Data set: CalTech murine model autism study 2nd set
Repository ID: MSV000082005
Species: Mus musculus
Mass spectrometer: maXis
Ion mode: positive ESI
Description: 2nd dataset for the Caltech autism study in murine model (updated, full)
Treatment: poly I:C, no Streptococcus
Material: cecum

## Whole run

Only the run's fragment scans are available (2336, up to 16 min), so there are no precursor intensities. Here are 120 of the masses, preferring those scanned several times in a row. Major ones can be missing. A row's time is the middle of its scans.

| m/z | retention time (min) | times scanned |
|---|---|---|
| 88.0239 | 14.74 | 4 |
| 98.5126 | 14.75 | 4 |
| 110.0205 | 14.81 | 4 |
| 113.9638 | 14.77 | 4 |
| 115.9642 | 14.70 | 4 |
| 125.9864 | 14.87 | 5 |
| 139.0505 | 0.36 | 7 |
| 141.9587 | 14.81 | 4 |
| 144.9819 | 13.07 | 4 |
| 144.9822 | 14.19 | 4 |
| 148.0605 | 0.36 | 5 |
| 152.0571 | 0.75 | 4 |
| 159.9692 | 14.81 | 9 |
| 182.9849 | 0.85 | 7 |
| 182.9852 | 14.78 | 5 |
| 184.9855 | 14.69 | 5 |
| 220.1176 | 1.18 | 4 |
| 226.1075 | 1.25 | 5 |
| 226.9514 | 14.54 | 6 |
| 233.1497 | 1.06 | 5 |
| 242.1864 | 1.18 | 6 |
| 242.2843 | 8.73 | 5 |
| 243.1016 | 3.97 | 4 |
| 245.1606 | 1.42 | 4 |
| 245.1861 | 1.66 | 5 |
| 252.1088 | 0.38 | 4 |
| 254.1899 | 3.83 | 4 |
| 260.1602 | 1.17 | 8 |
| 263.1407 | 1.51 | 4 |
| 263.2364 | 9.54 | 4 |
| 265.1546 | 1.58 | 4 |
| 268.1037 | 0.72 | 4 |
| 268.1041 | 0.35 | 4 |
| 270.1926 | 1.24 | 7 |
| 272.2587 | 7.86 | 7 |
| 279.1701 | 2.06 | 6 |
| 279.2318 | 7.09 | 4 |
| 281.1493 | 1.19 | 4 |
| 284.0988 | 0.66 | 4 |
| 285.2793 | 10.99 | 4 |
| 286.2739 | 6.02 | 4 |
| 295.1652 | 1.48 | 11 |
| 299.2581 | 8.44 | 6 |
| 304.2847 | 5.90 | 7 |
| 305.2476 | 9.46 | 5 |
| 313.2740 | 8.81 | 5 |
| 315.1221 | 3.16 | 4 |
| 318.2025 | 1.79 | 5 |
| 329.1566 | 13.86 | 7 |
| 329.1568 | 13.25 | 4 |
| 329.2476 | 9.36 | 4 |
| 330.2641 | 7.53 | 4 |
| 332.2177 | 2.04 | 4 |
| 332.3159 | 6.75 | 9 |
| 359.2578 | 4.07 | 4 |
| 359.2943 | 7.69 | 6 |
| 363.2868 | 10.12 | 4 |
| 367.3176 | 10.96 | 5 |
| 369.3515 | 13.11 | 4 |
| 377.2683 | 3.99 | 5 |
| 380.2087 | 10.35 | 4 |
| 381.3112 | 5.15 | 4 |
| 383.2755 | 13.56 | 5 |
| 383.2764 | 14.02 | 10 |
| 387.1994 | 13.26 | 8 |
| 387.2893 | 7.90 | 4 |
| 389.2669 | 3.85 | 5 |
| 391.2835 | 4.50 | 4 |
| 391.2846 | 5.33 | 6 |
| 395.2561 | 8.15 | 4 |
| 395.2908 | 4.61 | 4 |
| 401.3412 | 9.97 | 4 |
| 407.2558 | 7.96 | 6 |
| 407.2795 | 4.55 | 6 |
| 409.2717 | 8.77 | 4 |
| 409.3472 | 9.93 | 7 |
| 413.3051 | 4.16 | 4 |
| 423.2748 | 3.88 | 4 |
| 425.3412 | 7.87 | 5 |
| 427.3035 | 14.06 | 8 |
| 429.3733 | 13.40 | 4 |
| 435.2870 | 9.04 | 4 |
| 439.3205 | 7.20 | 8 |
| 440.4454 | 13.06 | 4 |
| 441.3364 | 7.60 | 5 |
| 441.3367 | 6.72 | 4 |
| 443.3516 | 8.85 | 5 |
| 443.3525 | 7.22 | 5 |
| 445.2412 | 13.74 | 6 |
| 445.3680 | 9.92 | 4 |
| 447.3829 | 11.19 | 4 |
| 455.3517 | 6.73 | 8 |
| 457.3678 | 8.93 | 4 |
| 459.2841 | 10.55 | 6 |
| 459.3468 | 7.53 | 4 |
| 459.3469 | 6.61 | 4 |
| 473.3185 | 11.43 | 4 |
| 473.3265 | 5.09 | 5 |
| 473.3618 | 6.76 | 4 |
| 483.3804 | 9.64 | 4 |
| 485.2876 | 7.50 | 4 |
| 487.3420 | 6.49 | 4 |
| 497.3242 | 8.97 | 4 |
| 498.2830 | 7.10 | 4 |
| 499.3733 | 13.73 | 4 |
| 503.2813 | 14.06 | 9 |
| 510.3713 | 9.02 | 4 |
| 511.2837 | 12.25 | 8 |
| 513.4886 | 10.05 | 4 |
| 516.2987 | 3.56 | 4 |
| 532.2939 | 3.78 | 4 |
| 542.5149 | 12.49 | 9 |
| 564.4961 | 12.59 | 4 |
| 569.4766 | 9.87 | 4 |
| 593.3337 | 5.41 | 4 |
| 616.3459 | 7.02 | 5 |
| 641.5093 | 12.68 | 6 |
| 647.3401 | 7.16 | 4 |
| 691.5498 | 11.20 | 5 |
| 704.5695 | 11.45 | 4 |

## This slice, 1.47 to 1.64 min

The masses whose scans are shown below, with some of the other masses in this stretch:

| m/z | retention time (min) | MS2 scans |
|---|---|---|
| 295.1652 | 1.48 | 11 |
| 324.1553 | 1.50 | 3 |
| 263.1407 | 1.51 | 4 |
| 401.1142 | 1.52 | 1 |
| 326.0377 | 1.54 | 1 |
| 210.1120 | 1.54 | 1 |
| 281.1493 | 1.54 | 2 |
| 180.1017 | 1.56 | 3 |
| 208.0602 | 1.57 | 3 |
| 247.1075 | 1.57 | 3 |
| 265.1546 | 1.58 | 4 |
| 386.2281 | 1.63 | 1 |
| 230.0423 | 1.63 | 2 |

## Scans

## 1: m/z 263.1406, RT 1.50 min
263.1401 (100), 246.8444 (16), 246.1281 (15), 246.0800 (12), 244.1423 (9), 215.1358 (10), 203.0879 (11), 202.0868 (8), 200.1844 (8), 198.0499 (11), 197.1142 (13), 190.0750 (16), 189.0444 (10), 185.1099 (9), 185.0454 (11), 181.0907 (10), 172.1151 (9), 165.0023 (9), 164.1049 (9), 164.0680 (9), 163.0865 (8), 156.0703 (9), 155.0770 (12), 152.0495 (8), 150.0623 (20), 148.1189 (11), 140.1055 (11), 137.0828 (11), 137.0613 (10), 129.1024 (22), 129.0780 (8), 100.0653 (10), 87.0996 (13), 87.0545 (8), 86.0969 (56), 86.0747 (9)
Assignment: Small ions: 129.1024 C6H13N2O+, 86.0969 C5H12N+. Possible markers: 86.0969 (leucine or isoleucine immonium).

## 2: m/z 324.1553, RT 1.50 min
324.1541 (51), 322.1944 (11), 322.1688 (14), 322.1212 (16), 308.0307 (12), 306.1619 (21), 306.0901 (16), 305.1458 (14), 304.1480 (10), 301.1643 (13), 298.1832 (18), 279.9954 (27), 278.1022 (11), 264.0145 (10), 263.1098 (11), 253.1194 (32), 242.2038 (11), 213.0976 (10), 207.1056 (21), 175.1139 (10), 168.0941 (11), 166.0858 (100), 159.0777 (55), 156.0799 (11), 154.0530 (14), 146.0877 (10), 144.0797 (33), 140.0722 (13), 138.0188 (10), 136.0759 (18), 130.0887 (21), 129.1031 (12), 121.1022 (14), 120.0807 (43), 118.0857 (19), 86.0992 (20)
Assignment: Ion formula probably C15H22N3O5+.

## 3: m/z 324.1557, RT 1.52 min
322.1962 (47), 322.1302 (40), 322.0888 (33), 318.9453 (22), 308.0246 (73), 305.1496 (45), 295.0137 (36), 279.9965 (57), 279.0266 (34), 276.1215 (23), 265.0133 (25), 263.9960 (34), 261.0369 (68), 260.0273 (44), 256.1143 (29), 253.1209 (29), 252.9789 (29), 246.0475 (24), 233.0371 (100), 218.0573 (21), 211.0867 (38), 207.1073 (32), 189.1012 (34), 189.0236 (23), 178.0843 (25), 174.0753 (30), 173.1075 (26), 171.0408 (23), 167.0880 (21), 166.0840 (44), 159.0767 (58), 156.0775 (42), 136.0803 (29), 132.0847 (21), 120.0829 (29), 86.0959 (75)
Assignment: Small ions: 173.1075 C11H13N2+, 159.0767 C6H11N2O3+, 86.0959 C5H12N+. Possible markers: 86.0959 (leucine or isoleucine immonium).

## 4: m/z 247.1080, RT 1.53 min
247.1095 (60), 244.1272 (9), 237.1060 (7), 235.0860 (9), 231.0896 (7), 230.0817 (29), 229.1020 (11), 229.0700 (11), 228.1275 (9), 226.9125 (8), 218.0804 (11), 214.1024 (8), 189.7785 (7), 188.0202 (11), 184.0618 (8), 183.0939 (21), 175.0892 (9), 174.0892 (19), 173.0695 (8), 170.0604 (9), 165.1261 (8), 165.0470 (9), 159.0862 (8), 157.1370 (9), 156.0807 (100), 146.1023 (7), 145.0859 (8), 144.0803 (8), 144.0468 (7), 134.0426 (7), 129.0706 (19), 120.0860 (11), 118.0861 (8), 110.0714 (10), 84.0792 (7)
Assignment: Candidate ion formulas, none certain: C13H15N2O3+ 0.91. If right, neutral C13H14N2O3, [M+H]+. If C13H15N2O3+: fragments: 230.0817 C13H12NO3+, 218.0804 C12H12NO3+, 170.0604 C11H8NO+, 156.0807 C11H10N+, 144.0803 C10H10N+, 129.0706 C10H9+. Neutral losses: NH3 to 230.0817.

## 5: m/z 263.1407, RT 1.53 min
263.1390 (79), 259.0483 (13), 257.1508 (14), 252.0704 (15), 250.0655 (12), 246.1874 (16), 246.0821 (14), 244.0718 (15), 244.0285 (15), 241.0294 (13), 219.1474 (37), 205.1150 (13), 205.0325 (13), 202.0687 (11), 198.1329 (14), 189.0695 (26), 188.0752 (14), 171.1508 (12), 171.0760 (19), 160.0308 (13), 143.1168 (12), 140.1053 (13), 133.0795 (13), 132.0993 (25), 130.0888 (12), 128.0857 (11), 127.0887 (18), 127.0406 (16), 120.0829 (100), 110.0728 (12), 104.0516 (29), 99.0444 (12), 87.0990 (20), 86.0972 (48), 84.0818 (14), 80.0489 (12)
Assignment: Small ions: 99.0444 C5H7O2+.

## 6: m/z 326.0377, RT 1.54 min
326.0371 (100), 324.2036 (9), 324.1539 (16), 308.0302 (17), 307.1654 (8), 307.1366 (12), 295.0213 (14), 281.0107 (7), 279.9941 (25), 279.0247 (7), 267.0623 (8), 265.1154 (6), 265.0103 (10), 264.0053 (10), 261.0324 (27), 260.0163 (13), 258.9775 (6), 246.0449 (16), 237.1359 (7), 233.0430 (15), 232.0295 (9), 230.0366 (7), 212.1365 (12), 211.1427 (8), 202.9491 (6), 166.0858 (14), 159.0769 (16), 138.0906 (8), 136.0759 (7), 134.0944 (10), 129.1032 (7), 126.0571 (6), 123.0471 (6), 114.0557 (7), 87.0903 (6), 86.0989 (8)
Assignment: [M+H]+ of C11H11N5O3S2, probably Urothion, CSc1c(C(O)CO)sc2nc3nc(N)[nH]c(=O)c3nc12.

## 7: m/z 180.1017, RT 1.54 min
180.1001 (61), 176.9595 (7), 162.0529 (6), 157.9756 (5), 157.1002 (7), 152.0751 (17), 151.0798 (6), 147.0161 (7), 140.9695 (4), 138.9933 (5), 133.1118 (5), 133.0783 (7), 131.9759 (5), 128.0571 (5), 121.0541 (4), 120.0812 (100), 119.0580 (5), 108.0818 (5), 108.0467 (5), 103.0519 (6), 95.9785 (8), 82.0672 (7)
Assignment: Neutral losses: C2H4O2 to 120.0812. Small ions: 120.0812 C8H10N+. Possible markers: 120.0812 (phenylalanine immonium).

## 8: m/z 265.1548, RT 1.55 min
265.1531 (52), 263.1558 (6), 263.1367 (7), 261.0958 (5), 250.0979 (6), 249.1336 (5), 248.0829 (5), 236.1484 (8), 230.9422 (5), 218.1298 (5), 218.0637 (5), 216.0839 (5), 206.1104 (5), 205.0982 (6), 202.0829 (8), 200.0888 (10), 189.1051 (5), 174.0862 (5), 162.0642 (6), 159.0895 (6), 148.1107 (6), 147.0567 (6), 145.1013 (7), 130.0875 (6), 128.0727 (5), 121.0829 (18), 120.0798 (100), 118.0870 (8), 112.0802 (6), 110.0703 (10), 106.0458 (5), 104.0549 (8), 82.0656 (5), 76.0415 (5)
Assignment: Small ions: 145.1013 C11H13+, 82.0656 C5H8N+.

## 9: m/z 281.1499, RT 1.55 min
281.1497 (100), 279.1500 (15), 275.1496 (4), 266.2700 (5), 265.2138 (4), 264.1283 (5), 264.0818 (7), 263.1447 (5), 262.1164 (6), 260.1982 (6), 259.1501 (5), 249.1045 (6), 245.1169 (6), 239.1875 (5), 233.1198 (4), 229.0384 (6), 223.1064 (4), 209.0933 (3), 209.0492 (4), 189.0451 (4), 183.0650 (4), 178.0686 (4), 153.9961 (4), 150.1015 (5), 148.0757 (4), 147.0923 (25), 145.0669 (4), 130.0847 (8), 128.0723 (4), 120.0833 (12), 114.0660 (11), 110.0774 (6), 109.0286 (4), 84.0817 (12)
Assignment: Ion formula C14H21N2O4+; adduct and structure open. A better scan would help confirm this.

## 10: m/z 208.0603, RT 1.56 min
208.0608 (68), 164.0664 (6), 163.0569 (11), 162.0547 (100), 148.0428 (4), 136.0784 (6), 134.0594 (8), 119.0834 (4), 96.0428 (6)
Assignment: Ion C10H10NO4+, likely [M+H]+ of C10H9NO4; structure open. A better scan would help confirm this. (p = 0.91).
Structure candidates for C10H9NO4 [M+H]+, most likely first:
- 2-(6-hydroxy-2-oxo-1,3-dihydroindol-3-yl)acetic acid, O=C(O)CC1C(=O)Nc2cc(O)ccc21, p=7%
- 2-(7-hydroxy-2-oxo-1,3-dihydroindol-3-yl)acetic acid, O=C(O)CC1C(=O)Nc2c(O)cccc21, p=6%
- 2-(5-hydroxy-2-oxo-1,3-dihydroindol-3-yl)acetic acid, O=C(O)CC1C(=O)Nc2ccc(O)cc21 (in silico), p=4%
- other, p=83%
Peak formulas, by exact mass:
- 208.0608 precursor
- 162.0547 C9H8NO2+ (CH2O2 lost)
- 134.0594 C8H8NO+ (C2H2O3 lost)

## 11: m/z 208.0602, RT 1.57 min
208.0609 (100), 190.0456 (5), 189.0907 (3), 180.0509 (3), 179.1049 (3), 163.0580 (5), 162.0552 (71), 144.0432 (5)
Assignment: Ion C10H10NO4+, likely [M+H]+ of C10H9NO4; structure open. A better scan would help confirm this. (p = 0.93).
Structure candidates for C10H9NO4 [M+H]+, most likely first:
- 2-(7-hydroxy-2-oxo-1,3-dihydroindol-3-yl)acetic acid, O=C(O)CC1C(=O)Nc2c(O)cccc21, p=12%
- 2-(6-hydroxy-2-oxo-1,3-dihydroindol-3-yl)acetic acid, O=C(O)CC1C(=O)Nc2cc(O)ccc21, p=4%
- 2-(5-hydroxy-2-oxo-1,3-dihydroindol-3-yl)acetic acid, O=C(O)CC1C(=O)Nc2ccc(O)cc21 (in silico), p=3%
- other, p=81%
Peak formulas, by exact mass:
- 208.0609 precursor
- 162.0552 C9H8NO2+ (CH2O2 lost)

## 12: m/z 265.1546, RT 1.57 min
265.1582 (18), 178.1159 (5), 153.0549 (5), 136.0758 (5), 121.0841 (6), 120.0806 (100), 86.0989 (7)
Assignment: Ion C14H21N2O3+, likely [M+H]+ of C14H20N2O3; structure open. (p = 0.97). Likely class: Carboxylic acids and derivatives.
Peak formulas, by exact mass:
- 153.0549 C8H9O3+
- 136.0758 C8H10NO+
- 120.0806 C8H10N+

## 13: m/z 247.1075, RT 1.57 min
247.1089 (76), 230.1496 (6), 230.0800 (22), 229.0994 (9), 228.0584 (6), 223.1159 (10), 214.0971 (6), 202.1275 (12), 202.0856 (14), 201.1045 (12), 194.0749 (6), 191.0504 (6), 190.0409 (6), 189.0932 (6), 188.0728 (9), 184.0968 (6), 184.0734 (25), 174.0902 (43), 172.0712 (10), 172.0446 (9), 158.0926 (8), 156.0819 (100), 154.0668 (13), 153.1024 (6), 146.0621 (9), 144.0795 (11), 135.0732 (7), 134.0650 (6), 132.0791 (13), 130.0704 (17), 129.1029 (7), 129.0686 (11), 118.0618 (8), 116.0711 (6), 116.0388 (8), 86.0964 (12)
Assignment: Ion formula C13H15N2O3+; adduct and structure open.

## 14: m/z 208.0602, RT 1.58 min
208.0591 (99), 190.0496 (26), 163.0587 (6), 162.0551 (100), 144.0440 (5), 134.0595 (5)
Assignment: Ion C10H10NO4+, likely [M+H]+ of C10H9NO4; structure open. (p = 0.98).
Structure candidates for C10H9NO4 [M+H]+, most likely first:
- 2-(6-hydroxy-2-oxo-1,3-dihydroindol-3-yl)acetic acid, O=C(O)CC1C(=O)Nc2cc(O)ccc21, p=8%
- 2-(7-hydroxy-2-oxo-1,3-dihydroindol-3-yl)acetic acid, O=C(O)CC1C(=O)Nc2c(O)cccc21, p=7%
- 2-(5-hydroxy-2-oxo-1,3-dihydroindol-3-yl)acetic acid, O=C(O)CC1C(=O)Nc2ccc(O)cc21 (in silico), p=5%
- other, p=80%
Peak formulas, by exact mass:
- 208.0591 precursor
- 190.0496 C10H8NO3+ (H2O lost)
- 162.0551 C9H8NO2+ (CH2O2 lost)
- 144.0440 C9H6NO+ (CH2O2 + H2O lost)
- 134.0595 C8H8NO+ (C2H2O3 lost)

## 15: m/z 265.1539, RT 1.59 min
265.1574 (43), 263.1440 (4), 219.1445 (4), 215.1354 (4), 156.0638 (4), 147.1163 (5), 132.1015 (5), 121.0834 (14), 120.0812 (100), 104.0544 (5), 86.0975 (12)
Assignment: [M+H]+ of C14H20N2O3; probably Phenylalanylvaline, CC(C)C(NC(=O)C(N)Cc1ccccc1)C(=O)O or a near isomer. (p = 0.75). Likely class: Carboxylic acids and derivatives. A better scan would help confirm this.
Peak formulas, by exact mass:
- 265.1574 precursor
- 147.1163 C11H15+
- 132.1015 C6H14NO2+
- 120.0812 C8H10N+

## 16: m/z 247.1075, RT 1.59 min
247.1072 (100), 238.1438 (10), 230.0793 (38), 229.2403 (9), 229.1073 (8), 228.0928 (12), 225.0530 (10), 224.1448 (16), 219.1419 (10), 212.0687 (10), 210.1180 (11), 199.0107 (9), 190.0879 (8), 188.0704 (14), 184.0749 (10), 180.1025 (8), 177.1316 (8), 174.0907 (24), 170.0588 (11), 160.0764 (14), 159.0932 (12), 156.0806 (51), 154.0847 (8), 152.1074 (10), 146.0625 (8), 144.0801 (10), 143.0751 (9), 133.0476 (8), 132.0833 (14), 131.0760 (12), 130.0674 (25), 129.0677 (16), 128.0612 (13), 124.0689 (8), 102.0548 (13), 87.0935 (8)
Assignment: Ion formula C13H15N2O3+; adduct and structure open.

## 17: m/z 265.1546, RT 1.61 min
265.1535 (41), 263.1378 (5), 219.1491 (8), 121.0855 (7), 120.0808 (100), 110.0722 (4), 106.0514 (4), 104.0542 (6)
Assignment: [M+H]+ of C14H20N2O3; probably Phenylalanylvaline, CC(C)C(NC(=O)C(N)Cc1ccccc1)C(=O)O or a near isomer. (p = 0.77). Likely class: Carboxylic acids and derivatives.
Peak formulas, by exact mass:
- 265.1535 precursor
- 219.1491 C13H19N2O+ (CH2O2 lost)
- 120.0808 C8H10N+

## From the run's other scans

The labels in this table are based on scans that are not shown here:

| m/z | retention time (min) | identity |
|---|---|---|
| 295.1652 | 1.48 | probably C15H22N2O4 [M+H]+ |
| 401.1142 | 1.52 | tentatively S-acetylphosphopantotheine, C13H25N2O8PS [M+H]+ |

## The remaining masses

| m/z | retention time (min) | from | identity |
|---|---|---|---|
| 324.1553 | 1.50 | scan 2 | tentatively C15H22N3O5+ |
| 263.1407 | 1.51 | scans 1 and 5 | unlabelled |
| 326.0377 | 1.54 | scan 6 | likely Urothion, C11H11N5O3S2 [M+H]+ |
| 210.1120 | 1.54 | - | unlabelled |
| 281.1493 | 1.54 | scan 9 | probably C14H21N2O4+ |
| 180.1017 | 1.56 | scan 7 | unlabelled |
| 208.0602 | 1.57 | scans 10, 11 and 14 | probably C10H9NO4 [M+H]+ |
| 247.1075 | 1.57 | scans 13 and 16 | probably C13H15N2O3+ |
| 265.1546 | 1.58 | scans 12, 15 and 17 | likely Phenylalanylvaline or an isomer, C14H20N2O3 [M+H]+ |
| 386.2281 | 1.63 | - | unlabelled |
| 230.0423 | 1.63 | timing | probably [M+Na]+ of the molecule that gives 208.0602 (C10H9NO4) |

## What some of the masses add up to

- At 1.57 min, 2 masses probably come from one molecule, C10H9NO4: 208.0602 [M+H]+ and 230.0423 [M+Na]+.